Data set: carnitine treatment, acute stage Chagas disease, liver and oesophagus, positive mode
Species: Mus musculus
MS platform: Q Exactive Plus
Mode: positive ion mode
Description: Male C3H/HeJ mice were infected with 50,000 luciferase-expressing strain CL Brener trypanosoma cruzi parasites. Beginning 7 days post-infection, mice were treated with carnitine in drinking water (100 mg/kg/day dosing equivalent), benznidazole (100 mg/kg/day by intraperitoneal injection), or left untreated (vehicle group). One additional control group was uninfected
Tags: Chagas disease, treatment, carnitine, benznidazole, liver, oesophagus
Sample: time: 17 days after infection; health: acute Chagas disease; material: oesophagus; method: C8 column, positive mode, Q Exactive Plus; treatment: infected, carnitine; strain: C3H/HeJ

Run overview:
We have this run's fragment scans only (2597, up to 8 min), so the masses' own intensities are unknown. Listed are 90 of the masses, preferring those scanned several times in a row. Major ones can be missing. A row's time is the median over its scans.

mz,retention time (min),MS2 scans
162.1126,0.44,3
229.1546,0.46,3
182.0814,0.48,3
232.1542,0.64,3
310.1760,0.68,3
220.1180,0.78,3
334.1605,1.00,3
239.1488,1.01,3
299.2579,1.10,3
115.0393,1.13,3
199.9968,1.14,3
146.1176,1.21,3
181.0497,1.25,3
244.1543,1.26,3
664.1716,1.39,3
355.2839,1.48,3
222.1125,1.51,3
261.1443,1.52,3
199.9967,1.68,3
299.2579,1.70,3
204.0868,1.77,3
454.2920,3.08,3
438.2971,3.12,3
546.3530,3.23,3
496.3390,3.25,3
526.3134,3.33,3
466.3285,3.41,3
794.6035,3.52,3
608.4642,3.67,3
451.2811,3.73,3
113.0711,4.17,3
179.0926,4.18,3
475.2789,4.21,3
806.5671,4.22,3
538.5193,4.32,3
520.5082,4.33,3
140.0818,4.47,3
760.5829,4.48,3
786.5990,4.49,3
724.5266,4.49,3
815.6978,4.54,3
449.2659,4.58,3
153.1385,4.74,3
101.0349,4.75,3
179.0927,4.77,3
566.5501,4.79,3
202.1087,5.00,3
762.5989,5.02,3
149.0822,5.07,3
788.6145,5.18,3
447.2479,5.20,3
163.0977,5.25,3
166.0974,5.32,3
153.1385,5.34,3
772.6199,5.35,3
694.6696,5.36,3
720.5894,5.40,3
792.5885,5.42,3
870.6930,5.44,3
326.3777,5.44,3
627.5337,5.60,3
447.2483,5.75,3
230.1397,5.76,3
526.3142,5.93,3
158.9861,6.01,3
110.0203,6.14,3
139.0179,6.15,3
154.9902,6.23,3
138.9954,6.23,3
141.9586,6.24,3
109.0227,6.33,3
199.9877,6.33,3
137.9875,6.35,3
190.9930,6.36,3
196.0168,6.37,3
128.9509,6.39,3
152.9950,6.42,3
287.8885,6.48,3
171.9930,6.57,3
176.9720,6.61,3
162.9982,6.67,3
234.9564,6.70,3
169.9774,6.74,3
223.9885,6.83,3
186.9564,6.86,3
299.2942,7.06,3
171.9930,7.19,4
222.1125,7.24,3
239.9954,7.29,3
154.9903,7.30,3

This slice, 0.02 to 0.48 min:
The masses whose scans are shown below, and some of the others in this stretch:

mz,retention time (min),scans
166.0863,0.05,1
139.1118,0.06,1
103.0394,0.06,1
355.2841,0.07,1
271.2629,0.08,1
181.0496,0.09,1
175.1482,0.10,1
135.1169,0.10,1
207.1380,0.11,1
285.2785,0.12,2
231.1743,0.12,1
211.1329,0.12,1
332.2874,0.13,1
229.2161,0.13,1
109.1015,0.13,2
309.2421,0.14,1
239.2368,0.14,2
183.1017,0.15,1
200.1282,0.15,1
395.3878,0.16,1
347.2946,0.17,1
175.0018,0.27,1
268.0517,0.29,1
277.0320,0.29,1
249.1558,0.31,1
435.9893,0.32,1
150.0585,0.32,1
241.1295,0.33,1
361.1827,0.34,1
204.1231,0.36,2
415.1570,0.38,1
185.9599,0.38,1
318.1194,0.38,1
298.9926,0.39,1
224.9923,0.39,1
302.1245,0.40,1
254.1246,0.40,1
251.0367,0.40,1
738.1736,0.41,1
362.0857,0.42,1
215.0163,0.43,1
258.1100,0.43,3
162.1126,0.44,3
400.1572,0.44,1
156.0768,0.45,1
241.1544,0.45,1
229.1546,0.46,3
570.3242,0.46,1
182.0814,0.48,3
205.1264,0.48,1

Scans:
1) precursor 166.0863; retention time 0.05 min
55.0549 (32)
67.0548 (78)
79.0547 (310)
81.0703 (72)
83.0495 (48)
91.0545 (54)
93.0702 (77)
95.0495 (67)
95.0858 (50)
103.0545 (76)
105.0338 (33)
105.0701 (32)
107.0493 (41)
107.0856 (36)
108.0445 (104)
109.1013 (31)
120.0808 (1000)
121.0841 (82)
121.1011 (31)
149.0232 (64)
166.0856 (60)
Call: Likely formula C9H11NO2 ([M+H]+, ion C9H12NO2+).
Candidates for C9H11NO2 [M+H]+, with the chance of each:
0.48 Phenylalanine, NC(Cc1ccccc1)C(=O)O
0.52 other
Peak assignments:
166.0856: C9H12NO2+ (precursor)
120.0808: C8H10N+ (CH2O2 lost)
108.0445: C6H6NO+ (C3H6O lost)
107.0493: C7H7O+ (C2H5NO lost)
103.0545: C8H7+ (CH5NO2 lost)
95.0858: C7H11+ (C2HNO2 lost)
95.0495: C6H7O+ (C3H5NO lost)
93.0702: C7H9+ (C2H3NO2 lost)
91.0545: C7H7+ (C2H5NO2 lost)
83.0495: C5H7O+ (C4H5NO lost)
81.0703: C6H9+ (C3H3NO2 lost)
79.0547: C6H7+ (C3H5NO2 lost)
67.0548: C5H7+ (C4H5NO2 lost)

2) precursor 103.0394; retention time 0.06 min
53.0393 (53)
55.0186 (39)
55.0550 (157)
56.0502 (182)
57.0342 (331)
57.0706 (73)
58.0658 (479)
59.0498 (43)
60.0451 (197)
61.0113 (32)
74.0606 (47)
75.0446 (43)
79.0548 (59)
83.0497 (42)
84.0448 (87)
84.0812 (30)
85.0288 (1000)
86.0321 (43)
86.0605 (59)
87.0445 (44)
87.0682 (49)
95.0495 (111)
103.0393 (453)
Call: Ion formula C4H7O3+; adduct and structure open.
Peak assignments:
103.0393: C4H7O3+ (precursor)
85.0288: C4H5O2+ (H2O lost)
75.0446: C3H7O2+ (CO lost)
59.0498: C3H7O+ (CO2 lost)
57.0342: C3H5O+ (CH2O2 lost)

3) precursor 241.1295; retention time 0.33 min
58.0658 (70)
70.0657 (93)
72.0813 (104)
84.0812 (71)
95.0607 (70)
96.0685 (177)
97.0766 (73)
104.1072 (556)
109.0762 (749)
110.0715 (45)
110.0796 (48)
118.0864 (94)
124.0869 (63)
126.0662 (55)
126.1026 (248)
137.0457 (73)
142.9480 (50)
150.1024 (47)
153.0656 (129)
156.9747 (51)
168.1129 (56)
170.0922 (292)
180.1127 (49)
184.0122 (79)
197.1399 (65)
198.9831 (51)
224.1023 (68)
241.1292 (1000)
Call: [M+H]+ of C10H16N4O3. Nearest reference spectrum Anserine, Cn1cncc1CC(NC(=O)CCN)C(=O)O; the fit is partial, so an isomer is as likely. Class: Peptidomimetics.
Peak assignments:
241.1292: C10H17N4O3+ (precursor)
224.1023: C10H14N3O3+ (NH3 lost)
197.1399: C9H17N4O+ (CO2 lost)
180.1127: C9H14N3O+ (CH3NO2 lost)
170.0922: C7H12N3O2+ (C3H5NO lost)
168.1129: C8H14N3O+ (C2H3NO2 lost)
153.0656: C7H9N2O2+ (C3H8N2O lost)
150.1024: C8H12N3+ (C2H5NO3 lost)
126.1026: C6H12N3+
124.0869: C6H10N3+
110.0715: C5H8N3+
109.0762: C6H9N2+
97.0766: C5H9N2+
95.0607: C5H7N2+

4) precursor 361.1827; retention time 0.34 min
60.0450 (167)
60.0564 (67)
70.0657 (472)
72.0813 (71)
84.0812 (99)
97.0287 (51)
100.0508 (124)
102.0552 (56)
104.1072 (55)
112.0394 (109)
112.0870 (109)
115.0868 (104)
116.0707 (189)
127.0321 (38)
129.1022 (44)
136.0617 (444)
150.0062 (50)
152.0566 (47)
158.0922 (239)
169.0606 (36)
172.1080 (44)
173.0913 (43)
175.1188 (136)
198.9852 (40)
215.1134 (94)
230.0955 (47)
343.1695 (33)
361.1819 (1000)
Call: Likely formula C13H24N6O6 ([M+H]+, ion C13H25N6O6+). Class: Polypeptides.
Peak assignments:
361.1819: C13H25N6O6+ (precursor)
215.1134: C8H15N4O3+
175.1188: C6H15N4O2+
172.1080: C7H14N3O2+
169.0606: C7H9N2O3+
158.0922: C6H12N3O2+
129.1022: C6H13N2O+
116.0707: C5H10NO2+
115.0868: C5H11N2O+
112.0870: C5H10N3+
112.0394: C5H6NO2+
104.1072: C5H14NO+
102.0552: C4H8NO2+
100.0508: C3H6N3O+
97.0287: C5H5O2+
84.0812: C5H10N+
72.0813: C4H10N+
70.0657: C4H8N+
60.0450: C2H6NO+

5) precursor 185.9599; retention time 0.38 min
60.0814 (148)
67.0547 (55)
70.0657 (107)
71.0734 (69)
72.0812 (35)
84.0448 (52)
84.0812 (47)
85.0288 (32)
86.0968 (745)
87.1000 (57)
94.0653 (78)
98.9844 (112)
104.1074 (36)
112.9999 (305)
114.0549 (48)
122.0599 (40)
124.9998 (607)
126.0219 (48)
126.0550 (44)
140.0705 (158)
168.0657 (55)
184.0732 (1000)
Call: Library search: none. Formula: undetermined.

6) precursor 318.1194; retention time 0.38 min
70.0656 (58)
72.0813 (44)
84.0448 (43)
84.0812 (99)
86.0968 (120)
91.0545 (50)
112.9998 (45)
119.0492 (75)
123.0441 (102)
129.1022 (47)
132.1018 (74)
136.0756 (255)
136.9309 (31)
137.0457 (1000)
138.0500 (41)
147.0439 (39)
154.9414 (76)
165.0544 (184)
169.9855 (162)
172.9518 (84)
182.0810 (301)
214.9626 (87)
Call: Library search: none. Formula: undetermined. Small ions: 86.0968 C5H12N+, 84.0812 C5H10N+, 70.0656 C4H8N+.

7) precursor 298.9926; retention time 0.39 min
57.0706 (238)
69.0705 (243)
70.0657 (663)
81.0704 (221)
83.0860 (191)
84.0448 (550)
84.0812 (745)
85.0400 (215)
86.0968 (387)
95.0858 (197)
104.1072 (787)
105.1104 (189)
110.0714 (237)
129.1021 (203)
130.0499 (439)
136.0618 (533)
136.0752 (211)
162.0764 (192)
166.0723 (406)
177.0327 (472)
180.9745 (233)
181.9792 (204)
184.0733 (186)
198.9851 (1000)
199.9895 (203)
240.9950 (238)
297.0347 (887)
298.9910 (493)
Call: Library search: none. Formula: undetermined. Small ions: 95.0858 C7H11+, 86.0968 C5H12N+, 85.0400 C3H5N2O+, 84.0812 C5H10N+, 84.0448 C4H6NO+, 83.0860 C6H11+, 81.0704 C6H9+, 70.0657 C4H8N+, 69.0705 C5H9+, 57.0706 C4H9+. Possible markers: 84.0812 (lysine or pipecolate immonium), 84.0448 (glutamate or glutamine fragment), 70.0657 (proline immonium).

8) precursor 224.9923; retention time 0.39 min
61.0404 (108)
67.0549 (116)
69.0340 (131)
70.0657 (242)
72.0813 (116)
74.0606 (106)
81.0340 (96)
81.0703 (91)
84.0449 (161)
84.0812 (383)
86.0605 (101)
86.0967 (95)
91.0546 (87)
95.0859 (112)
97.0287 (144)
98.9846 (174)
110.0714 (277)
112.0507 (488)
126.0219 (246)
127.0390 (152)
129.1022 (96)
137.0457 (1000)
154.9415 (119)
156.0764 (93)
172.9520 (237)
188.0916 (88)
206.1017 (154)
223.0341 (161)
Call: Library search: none. Formula: undetermined.

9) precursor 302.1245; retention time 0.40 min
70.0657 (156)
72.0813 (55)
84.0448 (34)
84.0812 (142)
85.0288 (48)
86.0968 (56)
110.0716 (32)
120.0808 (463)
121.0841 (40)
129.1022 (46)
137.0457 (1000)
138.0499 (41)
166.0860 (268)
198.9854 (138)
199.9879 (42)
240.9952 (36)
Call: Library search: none. Tentative formulas, best first: C14H24NO2S2+, score 0.12. Small ions: 120.0808 C8H10N+, 86.0968 C5H12N+, 84.0812 C5H10N+, 72.0813 C4H10N+, 70.0657 C4H8N+. Possible markers: 120.0808 (phenylalanine immonium), 70.0657 (proline immonium).

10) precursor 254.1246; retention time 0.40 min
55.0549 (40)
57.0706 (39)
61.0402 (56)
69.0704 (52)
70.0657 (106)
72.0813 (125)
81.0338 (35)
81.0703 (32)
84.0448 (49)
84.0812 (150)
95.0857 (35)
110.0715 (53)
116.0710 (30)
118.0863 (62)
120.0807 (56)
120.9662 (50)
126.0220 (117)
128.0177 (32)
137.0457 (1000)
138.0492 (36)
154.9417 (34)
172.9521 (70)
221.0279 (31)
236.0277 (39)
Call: Tentatively Didanosine, O=c1nc[nH]c2c1ncn2C1CCC(CO)O1 (C10H12N4O3, [M+NH4]+).
Candidates for C10H12N4O3 [M+NH4]+, with the chance of each:
0.63 Didanosine, O=c1nc[nH]c2c1ncn2C1CCC(CO)O1
0.37 other
Peak assignments:
137.0457: C5H5N4O+
120.0807: C8H10N+
118.0863: C5H12NO2+
110.0715: C5H8N3+
84.0812: C5H10N+
84.0448: C4H6NO+
72.0813: C4H10N+
70.0657: C4H8N+
69.0704: C5H9+
55.0549: C4H7+

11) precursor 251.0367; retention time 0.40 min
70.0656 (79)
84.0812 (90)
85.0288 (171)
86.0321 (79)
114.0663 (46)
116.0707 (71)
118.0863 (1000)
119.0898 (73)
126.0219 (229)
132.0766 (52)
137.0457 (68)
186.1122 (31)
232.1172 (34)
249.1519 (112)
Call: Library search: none. Formula: undetermined. Small ions: 85.0288 C4H5O2+.

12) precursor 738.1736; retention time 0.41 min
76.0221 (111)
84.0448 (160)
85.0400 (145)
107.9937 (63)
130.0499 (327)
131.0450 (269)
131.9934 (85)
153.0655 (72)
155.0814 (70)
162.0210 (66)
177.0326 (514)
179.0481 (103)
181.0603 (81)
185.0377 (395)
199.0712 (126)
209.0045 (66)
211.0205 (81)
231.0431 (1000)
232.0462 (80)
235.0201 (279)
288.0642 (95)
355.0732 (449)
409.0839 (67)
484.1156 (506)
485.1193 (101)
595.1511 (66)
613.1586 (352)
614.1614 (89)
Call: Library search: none. Formula: undetermined. Small ions: 130.0499 C5H8NO3+, 85.0400 C3H5N2O+, 84.0448 C4H6NO+. Possible markers: 84.0448 (glutamate or glutamine fragment).

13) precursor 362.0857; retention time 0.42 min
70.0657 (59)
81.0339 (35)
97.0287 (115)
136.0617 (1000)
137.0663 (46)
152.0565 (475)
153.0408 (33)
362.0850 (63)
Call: Likely formula C11H16N5O7P ([M+H]+, ion C11H17N5O7P+).
Peak assignments:
362.0850: C11H17N5O7P+ (precursor)
97.0287: C5H5O2+
70.0657: C4H8N+

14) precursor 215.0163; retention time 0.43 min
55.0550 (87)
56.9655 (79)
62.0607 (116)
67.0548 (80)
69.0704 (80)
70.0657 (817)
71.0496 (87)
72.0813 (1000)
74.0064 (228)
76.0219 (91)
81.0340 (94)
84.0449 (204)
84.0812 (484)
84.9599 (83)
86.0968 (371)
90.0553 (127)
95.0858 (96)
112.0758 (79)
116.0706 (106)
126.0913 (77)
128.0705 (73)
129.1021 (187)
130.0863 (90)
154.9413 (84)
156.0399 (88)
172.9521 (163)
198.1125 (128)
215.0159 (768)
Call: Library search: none. Formula: undetermined.

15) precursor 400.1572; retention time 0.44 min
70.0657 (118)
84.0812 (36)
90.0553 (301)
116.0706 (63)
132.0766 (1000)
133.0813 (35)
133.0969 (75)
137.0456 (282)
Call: Tentative composition C16H27NNaO9+. This ion alone may not settle the call.

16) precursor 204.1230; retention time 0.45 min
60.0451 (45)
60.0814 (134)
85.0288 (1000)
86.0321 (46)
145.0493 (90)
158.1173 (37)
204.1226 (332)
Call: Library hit: Acetylcarnitine; C9H18NO4; [M]+; CC(=O)OC(CC(=O)O)C[N+](C)(C)C. Shorthand CAR 2:0.
Peak assignments:
204.1226: C9H18NO4+ (precursor)
145.0493: C6H9O4+ (piece *CC(CC(=O)O)OC(C)=O)
85.0288: C4H5O2+ acylcarnitine marker
60.0814: C3H10N+ protonated trimethylamine

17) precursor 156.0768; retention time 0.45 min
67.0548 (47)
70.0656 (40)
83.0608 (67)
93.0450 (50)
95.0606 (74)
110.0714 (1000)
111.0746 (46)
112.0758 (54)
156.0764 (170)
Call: Likely histidine, NC(Cc1c[nH]cn1)C(=O)O (C6H9N3O2, [M+H]+). Class: Carboxylic acids and derivatives.
Candidates for C6H9N3O2 [M+H]+, with the chance of each:
0.89 histidine, NC(Cc1c[nH]cn1)C(=O)O
0.11 other
Peak assignments:
156.0764: C6H10N3O2+ (precursor)
110.0714: C5H8N3+ histidine immonium
95.0606: C5H7N2+ (CH3NO2 lost)
93.0450: C5H5N2+ (CH5NO2 lost)
83.0608: C4H7N2+ (piece *Cc1c[nH]cn1)
70.0656: C4H8N+ (C2H2N2O2 lost)
67.0548: C5H7+ (CH3N3O2 lost)

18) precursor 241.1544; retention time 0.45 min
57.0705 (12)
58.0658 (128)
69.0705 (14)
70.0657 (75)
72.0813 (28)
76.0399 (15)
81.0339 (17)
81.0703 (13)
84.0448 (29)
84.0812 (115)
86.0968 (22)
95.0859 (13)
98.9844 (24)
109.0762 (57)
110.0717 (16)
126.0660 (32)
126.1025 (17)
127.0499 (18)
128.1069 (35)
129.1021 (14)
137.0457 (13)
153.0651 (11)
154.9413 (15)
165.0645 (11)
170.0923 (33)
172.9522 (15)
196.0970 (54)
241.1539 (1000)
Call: Tentative composition C12H21N2O3+.
Candidates for C12H17NO3 [M+NH4]+, with the chance of each:
0.43 Ethamivan, CCN(CC)C(=O)c1ccc(O)c(OC)c1
0.57 other
Peak assignments:
241.1539: C12H21N2O3+ (precursor)
196.0970: C10H14NO3+ (C2H7N lost)
129.1021: C6H13N2O+
128.1069: C7H14NO+
127.0499: C5H7N2O2+
109.0762: C6H9N2+
95.0859: C7H11+
86.0968: C5H12N+
84.0812: C5H10N+
84.0448: C4H6NO+
81.0703: C6H9+
81.0339: C5H5O+
76.0399: C2H6NO2+
72.0813: C4H10N+
70.0657: C4H8N+
69.0705: C5H9+
58.0658: C3H8N+
57.0705: C4H9+

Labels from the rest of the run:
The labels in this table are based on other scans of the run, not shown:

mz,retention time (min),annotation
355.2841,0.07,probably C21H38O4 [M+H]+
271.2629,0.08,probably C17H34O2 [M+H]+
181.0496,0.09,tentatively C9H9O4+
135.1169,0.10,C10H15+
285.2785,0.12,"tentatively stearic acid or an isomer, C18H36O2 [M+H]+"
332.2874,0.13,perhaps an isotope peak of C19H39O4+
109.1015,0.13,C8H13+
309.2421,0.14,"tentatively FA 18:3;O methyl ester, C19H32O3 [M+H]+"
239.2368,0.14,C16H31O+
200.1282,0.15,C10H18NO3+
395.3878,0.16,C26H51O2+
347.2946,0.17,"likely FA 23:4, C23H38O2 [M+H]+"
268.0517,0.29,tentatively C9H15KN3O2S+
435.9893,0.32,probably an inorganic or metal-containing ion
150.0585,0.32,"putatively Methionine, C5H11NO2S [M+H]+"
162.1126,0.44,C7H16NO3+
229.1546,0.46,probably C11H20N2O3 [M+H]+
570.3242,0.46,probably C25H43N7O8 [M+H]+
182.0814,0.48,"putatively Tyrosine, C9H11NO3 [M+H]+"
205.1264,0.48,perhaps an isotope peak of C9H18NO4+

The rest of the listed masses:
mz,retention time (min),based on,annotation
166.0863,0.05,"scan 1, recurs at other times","probably C9H11NO2 [M+H]+ (perhaps background, or a peak's tail)"
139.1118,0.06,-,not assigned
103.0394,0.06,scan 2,C4H7O3+
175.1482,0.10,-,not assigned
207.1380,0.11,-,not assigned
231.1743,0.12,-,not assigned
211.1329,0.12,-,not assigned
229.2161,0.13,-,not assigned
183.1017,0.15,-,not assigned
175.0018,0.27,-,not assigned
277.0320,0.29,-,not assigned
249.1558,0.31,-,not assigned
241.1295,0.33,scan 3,"tentatively Anserine or an isomer, C10H16N4O3 [M+H]+"
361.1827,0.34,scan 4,probably C13H24N6O6 [M+H]+
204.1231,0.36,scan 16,"putatively Acetylcarnitine, C9H18NO4 [M]+"
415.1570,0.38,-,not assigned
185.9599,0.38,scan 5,not assigned
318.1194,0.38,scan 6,not assigned
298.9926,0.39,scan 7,not assigned
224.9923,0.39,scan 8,not assigned
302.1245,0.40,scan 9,not assigned
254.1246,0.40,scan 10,"tentatively Didanosine, C10H12N4O3 [M+NH4]+"
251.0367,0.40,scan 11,not assigned
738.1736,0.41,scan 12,not assigned
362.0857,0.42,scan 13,probably C11H16N5O7P [M+H]+
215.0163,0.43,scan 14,not assigned
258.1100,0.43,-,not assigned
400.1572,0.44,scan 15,tentatively C16H27NNaO9+
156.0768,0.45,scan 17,"likely histidine, C6H9N3O2 [M+H]+"
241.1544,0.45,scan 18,tentatively C12H21N2O3+